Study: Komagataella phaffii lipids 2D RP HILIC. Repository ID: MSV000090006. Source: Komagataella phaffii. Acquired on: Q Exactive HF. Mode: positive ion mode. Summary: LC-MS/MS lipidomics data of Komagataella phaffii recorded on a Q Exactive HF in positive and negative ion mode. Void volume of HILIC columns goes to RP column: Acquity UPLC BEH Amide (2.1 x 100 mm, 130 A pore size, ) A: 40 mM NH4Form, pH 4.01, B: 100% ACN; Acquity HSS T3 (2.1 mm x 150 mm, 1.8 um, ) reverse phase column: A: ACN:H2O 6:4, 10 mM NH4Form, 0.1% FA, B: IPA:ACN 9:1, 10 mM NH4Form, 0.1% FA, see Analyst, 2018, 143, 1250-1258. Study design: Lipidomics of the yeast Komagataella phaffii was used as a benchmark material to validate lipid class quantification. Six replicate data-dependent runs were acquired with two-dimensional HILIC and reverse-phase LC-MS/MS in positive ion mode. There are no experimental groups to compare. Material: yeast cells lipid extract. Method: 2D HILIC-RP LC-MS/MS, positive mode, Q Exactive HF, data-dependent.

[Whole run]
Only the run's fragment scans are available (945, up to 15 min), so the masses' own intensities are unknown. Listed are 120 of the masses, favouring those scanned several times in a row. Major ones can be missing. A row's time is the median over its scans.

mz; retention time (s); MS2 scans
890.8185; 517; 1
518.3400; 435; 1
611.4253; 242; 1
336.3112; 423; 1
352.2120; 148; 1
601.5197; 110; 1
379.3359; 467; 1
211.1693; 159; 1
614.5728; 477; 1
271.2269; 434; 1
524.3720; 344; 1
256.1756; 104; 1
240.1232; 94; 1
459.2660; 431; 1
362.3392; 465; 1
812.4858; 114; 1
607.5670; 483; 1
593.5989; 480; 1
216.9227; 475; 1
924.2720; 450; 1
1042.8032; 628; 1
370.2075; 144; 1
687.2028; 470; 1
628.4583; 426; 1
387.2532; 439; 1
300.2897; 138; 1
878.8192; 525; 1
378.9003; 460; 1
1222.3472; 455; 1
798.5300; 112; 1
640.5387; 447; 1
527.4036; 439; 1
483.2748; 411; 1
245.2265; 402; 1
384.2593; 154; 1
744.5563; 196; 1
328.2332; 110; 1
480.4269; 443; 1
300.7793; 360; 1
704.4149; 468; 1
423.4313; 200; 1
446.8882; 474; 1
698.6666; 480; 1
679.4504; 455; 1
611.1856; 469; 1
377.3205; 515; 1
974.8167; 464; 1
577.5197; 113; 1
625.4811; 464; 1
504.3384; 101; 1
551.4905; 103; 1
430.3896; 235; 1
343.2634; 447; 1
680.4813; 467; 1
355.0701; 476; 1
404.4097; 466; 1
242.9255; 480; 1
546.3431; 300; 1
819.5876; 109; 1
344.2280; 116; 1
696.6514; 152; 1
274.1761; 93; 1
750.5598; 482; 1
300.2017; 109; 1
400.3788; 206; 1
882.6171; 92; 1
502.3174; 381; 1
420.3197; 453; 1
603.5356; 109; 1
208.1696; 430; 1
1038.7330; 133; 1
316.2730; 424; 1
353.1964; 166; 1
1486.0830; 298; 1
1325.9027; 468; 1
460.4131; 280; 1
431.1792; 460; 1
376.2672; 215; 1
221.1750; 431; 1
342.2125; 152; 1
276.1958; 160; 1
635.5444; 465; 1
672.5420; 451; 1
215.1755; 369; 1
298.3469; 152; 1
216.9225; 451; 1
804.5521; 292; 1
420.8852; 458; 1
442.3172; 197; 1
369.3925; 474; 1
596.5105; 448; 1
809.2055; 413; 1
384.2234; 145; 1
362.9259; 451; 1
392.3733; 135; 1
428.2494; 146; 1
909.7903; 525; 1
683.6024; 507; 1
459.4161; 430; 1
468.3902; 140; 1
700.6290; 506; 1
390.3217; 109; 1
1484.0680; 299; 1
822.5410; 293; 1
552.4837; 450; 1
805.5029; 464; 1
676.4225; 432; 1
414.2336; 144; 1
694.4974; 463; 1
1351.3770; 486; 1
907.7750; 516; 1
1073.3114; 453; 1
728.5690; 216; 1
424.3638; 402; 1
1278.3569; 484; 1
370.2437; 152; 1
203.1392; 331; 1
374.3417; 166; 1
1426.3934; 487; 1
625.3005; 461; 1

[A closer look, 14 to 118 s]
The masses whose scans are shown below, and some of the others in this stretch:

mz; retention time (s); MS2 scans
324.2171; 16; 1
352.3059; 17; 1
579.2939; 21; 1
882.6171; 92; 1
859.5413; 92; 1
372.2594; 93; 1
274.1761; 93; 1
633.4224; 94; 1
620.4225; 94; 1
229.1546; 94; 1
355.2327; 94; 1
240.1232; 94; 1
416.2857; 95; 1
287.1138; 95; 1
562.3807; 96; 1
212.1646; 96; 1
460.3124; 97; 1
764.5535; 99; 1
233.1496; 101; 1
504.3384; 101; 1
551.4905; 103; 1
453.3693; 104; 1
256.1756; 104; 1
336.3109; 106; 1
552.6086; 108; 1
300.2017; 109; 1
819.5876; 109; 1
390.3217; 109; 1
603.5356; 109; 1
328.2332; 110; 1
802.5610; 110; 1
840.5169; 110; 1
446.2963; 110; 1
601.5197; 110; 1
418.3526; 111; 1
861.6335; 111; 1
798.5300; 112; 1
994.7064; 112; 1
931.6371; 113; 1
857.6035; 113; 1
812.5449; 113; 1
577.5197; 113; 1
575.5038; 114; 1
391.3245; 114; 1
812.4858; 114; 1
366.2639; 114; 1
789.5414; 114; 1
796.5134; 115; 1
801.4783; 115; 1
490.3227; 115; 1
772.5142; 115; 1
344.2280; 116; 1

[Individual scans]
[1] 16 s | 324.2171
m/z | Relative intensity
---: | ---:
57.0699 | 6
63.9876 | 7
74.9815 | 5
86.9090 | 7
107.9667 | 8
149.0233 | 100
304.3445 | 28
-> Best ion formula, uncertain: C18H30NO4+.
Peaks:
  m/z 149.0233 C8H5O3+
  m/z 57.0699 C4H9+

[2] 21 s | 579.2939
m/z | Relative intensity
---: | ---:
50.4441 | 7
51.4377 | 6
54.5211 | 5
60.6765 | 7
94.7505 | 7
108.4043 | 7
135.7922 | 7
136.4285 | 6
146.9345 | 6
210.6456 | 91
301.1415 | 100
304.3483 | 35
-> Ion formula C32H44NaO8+; adduct and structure open. Much of the strong signal is not assigned to this ion.

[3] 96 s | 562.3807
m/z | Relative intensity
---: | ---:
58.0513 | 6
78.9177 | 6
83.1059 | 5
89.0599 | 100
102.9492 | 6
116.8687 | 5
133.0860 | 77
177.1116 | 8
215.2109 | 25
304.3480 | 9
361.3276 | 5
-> Small ions: 133.0860 C6H13O3+, 89.0599 C4H9O2+.

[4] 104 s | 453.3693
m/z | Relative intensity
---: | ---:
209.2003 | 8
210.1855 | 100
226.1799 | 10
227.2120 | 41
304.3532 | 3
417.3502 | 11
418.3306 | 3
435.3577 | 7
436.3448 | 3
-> Best ion formula, uncertain: C26H49N2O4+.
Peaks:
  m/z 435.3577 C26H47N2O3+
  m/z 227.2120 C13H27N2O+
  m/z 226.1799 C13H24NO2+
  m/z 210.1855 C13H24NO+

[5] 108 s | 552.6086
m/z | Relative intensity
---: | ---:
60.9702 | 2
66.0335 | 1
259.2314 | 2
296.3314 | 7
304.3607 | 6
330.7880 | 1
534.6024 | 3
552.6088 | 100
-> Best ion formula, uncertain: C37H78NO+.

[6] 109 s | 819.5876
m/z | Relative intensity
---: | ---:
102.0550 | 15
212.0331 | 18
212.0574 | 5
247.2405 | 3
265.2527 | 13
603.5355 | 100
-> Tentatively the lipid PS 37:2 (C43H80NO10P, [M+NH4]+). This ion alone may not settle the call.
Peaks:
  m/z 603.5355 C39H71O4+
  m/z 265.2527 C18H33O+
  m/z 102.0550 C4H8NO2+

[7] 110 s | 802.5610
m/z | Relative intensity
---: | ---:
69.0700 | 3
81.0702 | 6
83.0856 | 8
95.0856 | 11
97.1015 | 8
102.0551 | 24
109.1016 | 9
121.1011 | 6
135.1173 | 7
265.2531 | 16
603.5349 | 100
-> Elutes with scan 6, and together they fit one molecule, C43H80NO10P, as [M+NH4]+ there and [M+H]+ here. That would make the ion C43H81NO10P+.
Peaks:
  m/z 603.5349 C39H71O4+
  m/z 265.2531 C18H33O+
  m/z 135.1173 C10H15+
  m/z 121.1011 C9H13+
  m/z 109.1016 C8H13+
  m/z 102.0551 C4H8NO2+
  m/z 97.1015 C7H13+
  m/z 95.0856 C7H11+
  m/z 83.0856 C6H11+
  m/z 81.0702 C6H9+
Candidates for C43H80NO10P [M+H]+, with the chance of each:
  14% CCCCCCCCC=CCCCCCCCC(=O)OCC(COP(=O)(O)OC(C)C(N)C(=O)O)OC(=O)CCCCCCCC=CCCCCCCCC
  9% CCCCCCCCC=CCCCCCCCC(=O)OCC(COP(=O)(O)OCCNCC(=O)O)OC(=O)CCCCCCCC=CCCCCCCCC (in silico)
  4% CCCCCCCCC=CCCCCCCCC(=O)OCC(COP(=O)(O)OCC(N)C(=O)OC)OC(=O)CCCCCCCC=CCCCCCCCC
  73% not listed

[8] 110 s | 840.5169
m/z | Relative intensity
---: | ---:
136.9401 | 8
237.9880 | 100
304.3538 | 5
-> Elutes with scan 6, and together they fit one molecule, C43H80NO10P, as [M+NH4]+ there and [M+K]+ here. Probably PS 37:2, C43H80NO10P, as [M+K]+. This ion alone may not settle the call.
Peaks:
  m/z 237.9880 C4H10KNO6P+

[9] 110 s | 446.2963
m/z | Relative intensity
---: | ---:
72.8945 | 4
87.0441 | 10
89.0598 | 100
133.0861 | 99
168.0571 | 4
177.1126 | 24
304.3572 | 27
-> Ion C19H44NO10+, likely [M+NH4]+ of C19H40O10; structure open.
Peaks:
  m/z 177.1126 C8H17O4+
  m/z 133.0861 C6H13O3+
  m/z 89.0598 C4H9O2+
  m/z 87.0441 C4H7O2+
Candidates for C19H40O10 [M+NH4]+, with the chance of each:
  27% CC(O)COCCOCCOCCOCCOCCOCCOCCOCCO
  9% CC(CO)OCCOCCOCCOCCOCCOCCOCCOCCO (in silico)
  7% nonaethylene glycol monomethyl ether, COCCOCCOCCOCCOCCOCCOCCOCCOCCO
  4% OCCCOCCOCCOCCOCCOCCOCCOCCOCCO (in silico)
  53% not listed

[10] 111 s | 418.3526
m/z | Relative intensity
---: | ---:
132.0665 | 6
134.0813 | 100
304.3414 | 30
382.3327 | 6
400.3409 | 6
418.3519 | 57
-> Best ion formula, uncertain: C23H48NO5+.
Peaks:
  m/z 418.3519 C23H48NO5+ (precursor)
  m/z 400.3409 C23H46NO4+
  m/z 382.3327 C23H44NO3+
  m/z 134.0813 C5H12NO3+
  m/z 132.0665 C5H10NO3+

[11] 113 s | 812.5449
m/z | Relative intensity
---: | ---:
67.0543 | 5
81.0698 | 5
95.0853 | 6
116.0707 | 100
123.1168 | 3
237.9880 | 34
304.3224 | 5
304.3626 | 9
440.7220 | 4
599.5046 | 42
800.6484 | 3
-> Small ions: 116.0707 C5H10NO2+, 95.0853 C7H11+.

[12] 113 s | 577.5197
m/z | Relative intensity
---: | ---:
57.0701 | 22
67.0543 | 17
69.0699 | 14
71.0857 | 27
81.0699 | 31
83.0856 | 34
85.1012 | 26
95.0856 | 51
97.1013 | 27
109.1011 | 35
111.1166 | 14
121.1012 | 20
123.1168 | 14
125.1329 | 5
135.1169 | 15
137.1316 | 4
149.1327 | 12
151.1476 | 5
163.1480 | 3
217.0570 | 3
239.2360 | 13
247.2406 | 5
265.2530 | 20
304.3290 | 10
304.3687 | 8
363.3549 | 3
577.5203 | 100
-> Best ion formula, uncertain: C37H69O4+.
Peaks:
  m/z 577.5203 C37H69O4+ (precursor)
  m/z 265.2530 C18H33O+
  m/z 163.1480 C12H19+
  m/z 151.1476 C11H19+
  m/z 149.1327 C11H17+
  m/z 137.1316 C10H17+
  m/z 135.1169 C10H15+
  m/z 125.1329 C9H17+
  m/z 123.1168 C9H15+
  m/z 121.1012 C9H13+
  m/z 111.1166 C8H15+
  m/z 109.1011 C8H13+
  m/z 97.1013 C7H13+
  m/z 95.0856 C7H11+
  m/z 85.1012 C6H13+
  m/z 83.0856 C6H11+
  m/z 81.0699 C6H9+
  m/z 71.0857 C5H11+
  m/z 69.0699 C5H9+
  m/z 67.0543 C5H7+
  m/z 57.0701 C4H9+

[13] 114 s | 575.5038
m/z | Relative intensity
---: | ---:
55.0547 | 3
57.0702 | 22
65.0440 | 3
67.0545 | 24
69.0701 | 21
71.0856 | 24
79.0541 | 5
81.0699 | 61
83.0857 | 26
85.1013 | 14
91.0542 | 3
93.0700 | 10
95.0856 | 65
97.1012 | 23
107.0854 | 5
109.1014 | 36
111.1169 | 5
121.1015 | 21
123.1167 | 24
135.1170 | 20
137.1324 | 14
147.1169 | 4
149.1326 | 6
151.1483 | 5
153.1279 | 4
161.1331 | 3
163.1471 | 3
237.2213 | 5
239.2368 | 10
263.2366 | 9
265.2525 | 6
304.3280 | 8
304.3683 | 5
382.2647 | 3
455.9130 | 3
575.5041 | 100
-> Ion formula C37H67O4+; adduct and structure open.
Peaks:
  m/z 575.5041 C37H67O4+ (precursor)
  m/z 265.2525 C18H33O+
  m/z 263.2366 C18H31O+
  m/z 239.2368 C16H31O+
  m/z 237.2213 C16H29O+
  m/z 161.1331 C12H17+
  m/z 153.1279 C10H17O+
  m/z 151.1483 C11H19+
  m/z 149.1326 C11H17+
  m/z 147.1169 C11H15+
  m/z 137.1324 C10H17+
  m/z 135.1170 C10H15+
  m/z 123.1167 C9H15+
  m/z 121.1015 C9H13+
  m/z 111.1169 C8H15+
  m/z 109.1014 C8H13+
  m/z 107.0854 C8H11+
  m/z 97.1012 C7H13+
  m/z 95.0856 C7H11+
  m/z 93.0700 C7H9+
  m/z 91.0542 C7H7+
  m/z 85.1013 C6H13+
  m/z 83.0857 C6H11+
  m/z 81.0699 C6H9+
  m/z 79.0541 C6H7+
  m/z 71.0856 C5H11+
  m/z 69.0701 C5H9+
  m/z 67.0545 C5H7+
  m/z 57.0702 C4H9+
  m/z 55.0547 C4H7+

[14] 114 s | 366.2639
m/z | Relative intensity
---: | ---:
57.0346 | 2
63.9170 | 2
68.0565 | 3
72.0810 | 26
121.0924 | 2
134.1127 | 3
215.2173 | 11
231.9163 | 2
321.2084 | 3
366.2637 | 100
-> Best ion formula, uncertain: C21H36NO4+.
Peaks:
  m/z 366.2637 C21H36NO4+ (precursor)
  m/z 72.0810 C4H10N+
Candidates for C21H35NO4 [M+H]+, with the chance of each:
  12% CCCCCOCc1cc(C(=O)CC)ccc1OCC(O)CNC(C)C
  88% not listed

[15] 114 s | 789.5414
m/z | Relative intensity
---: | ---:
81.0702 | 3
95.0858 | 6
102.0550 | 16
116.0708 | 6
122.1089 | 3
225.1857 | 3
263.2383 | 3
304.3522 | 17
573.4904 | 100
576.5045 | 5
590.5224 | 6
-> Small ions: 116.0708 C5H10NO2+, 102.0550 C4H8NO2+, 95.0858 C7H11+.

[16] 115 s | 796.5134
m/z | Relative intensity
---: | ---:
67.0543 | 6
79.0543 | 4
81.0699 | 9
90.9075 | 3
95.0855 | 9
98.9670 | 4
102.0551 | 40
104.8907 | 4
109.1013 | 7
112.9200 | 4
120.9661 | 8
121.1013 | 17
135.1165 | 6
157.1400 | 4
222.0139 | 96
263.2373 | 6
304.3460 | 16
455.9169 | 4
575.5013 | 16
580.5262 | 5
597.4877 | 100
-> Tentatively the lipid PS 35:2 (C41H76NO10P, [M+Na]+). This ion alone may not settle the call.
Peaks:
  m/z 580.5262 C34H71NNaO4+
  m/z 263.2373 C18H31O+
  m/z 222.0139 C4H10NNaO6P+
  m/z 135.1165 C10H15+
  m/z 121.1013 C9H13+
  m/z 109.1013 C8H13+
  m/z 102.0551 C4H8NO2+
  m/z 95.0855 C7H11+
  m/z 81.0699 C6H9+
  m/z 67.0543 C5H7+

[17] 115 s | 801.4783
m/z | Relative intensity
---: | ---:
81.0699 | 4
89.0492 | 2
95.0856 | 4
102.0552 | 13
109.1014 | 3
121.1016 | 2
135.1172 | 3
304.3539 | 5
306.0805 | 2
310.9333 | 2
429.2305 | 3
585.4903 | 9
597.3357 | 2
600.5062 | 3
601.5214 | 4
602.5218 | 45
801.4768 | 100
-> Small ions: 135.1172 C10H15+, 121.1016 C9H13+, 109.1014 C8H13+, 102.0552 C4H8NO2+, 95.0856 C7H11+, 81.0699 C6H9+.

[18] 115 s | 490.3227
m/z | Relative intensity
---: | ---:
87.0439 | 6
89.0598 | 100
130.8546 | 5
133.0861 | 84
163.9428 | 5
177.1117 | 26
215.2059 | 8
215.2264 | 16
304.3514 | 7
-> Ion C21H48NO11+, likely [M+NH4]+ of C21H44O11; structure open.
Peaks:
  m/z 177.1117 C8H17O4+
  m/z 133.0861 C6H13O3+
  m/z 89.0598 C4H9O2+
  m/z 87.0439 C4H7O2+

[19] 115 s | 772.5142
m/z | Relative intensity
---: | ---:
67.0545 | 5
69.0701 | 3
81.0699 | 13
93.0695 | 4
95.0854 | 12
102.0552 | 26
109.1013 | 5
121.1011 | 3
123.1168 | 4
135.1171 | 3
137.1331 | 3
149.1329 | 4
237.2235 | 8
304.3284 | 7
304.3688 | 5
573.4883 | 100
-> [M+H]+ of PS 35:3, C41H74NO10P.
Peaks:
  m/z 573.4883 C37H65O4+
  m/z 123.1168 C9H15+
  m/z 109.1013 C8H13+
  m/z 102.0552 C4H8NO2+
  m/z 95.0854 C7H11+
  m/z 81.0699 C6H9+
  m/z 67.0545 C5H7+

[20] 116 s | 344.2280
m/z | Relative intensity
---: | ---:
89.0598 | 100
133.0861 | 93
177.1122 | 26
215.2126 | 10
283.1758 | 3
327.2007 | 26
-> C14H30O8, seen as [M+NH4]+; assigned to heptaethylene glycol, OCCOCCOCCOCCOCCOCCOCCO. Likely class: Organooxygen compounds.
Peaks:
  m/z 327.2007 C14H31O8+
  m/z 177.1122 C8H17O4+
  m/z 133.0861 C6H13O3+
  m/z 89.0598 C4H9O2+
Candidates for C14H30O8 [M+NH4]+, with the chance of each:
  95% heptaethylene glycol, OCCOCCOCCOCCOCCOCCOCCO
  5% not listed

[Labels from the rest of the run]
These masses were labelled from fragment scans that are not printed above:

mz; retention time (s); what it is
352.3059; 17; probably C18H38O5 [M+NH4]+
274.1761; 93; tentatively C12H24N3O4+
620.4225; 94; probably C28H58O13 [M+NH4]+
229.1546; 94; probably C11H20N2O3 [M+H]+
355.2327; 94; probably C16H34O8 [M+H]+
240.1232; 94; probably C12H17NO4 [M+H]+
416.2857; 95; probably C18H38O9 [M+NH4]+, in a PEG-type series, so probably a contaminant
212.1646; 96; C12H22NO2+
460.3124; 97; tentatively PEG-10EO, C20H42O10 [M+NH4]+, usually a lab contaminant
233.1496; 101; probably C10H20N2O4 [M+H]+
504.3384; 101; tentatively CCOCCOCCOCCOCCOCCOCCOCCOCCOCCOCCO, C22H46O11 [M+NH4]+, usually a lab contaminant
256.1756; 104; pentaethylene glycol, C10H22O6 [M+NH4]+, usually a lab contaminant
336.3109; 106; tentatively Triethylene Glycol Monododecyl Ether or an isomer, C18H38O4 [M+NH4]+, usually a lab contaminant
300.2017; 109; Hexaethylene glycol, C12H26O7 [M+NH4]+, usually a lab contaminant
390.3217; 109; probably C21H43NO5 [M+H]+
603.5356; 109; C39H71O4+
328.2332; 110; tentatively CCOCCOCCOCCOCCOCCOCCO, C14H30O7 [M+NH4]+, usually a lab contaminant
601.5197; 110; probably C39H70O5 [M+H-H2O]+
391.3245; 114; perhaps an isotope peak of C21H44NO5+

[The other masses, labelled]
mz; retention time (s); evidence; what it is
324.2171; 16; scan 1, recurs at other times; tentatively C18H30NO4+ (perhaps background, or a peak's tail)
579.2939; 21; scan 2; probably C32H44NaO8+ (the spectrum may be mixed)
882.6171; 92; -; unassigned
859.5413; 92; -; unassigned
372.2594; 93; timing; probably [M+NH4]+ of the molecule that gives 355.2327 (C16H34O8)
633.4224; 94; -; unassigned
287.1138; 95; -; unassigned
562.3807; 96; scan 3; unassigned
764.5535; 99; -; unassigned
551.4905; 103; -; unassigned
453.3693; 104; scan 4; tentatively C26H49N2O4+
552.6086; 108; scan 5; tentatively C37H78NO+
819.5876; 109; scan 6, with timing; probably [M+NH4]+ of the molecule that gives 840.5169 (likely PS 37:2)
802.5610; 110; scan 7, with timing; probably [M+H]+ of the molecule that gives 840.5169 (likely PS 37:2)
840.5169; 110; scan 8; likely PS 37:2, C43H80NO10P [M+K]+
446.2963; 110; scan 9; probably C19H40O10 [M+NH4]+, in a PEG-type series, so probably a contaminant
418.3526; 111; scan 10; tentatively C23H48NO5+
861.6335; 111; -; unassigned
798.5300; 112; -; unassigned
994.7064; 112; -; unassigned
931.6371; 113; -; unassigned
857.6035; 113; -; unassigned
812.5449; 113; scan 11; unassigned
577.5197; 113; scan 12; tentatively C37H69O4+
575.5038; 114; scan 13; C37H67O4+
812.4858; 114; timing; probably [M+K]+ of the molecule that gives 796.5134 (tentatively PS 35:2)
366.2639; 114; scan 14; tentatively C21H36NO4+
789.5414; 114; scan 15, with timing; probably [M+NH4]+ of the molecule that gives 772.5142 (PS 35:3)
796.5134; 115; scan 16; tentatively PS 35:2, C41H76NO10P [M+Na]+
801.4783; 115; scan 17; unassigned
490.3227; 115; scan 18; probably C21H44O11 [M+NH4]+, in a PEG-type series, so probably a contaminant
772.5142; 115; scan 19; PS 35:3, C41H74NO10P [M+H]+
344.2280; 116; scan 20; heptaethylene glycol, C14H30O8 [M+NH4]+, usually a lab contaminant

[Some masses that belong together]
- At 94 s, 2 masses probably come from one molecule, C16H34O8: 355.2327 [M+H]+ and 372.2594 [M+NH4]+.
- At 110 s, 3 masses probably come from one molecule, likely PS 37:2 (C43H80NO10P): 840.5169 [M+K]+, 802.5610 [M+H]+ and 819.5876 [M+NH4]+.
- At 115 s, 2 masses probably come from one molecule, tentatively PS 35:2 (C41H76NO10P): 796.5134 [M+Na]+ and 812.4858 [M+K]+.
- At 115 s, 2 masses probably come from one molecule, PS 35:3 (C41H74NO10P): 772.5142 [M+H]+ and 789.5414 [M+NH4]+.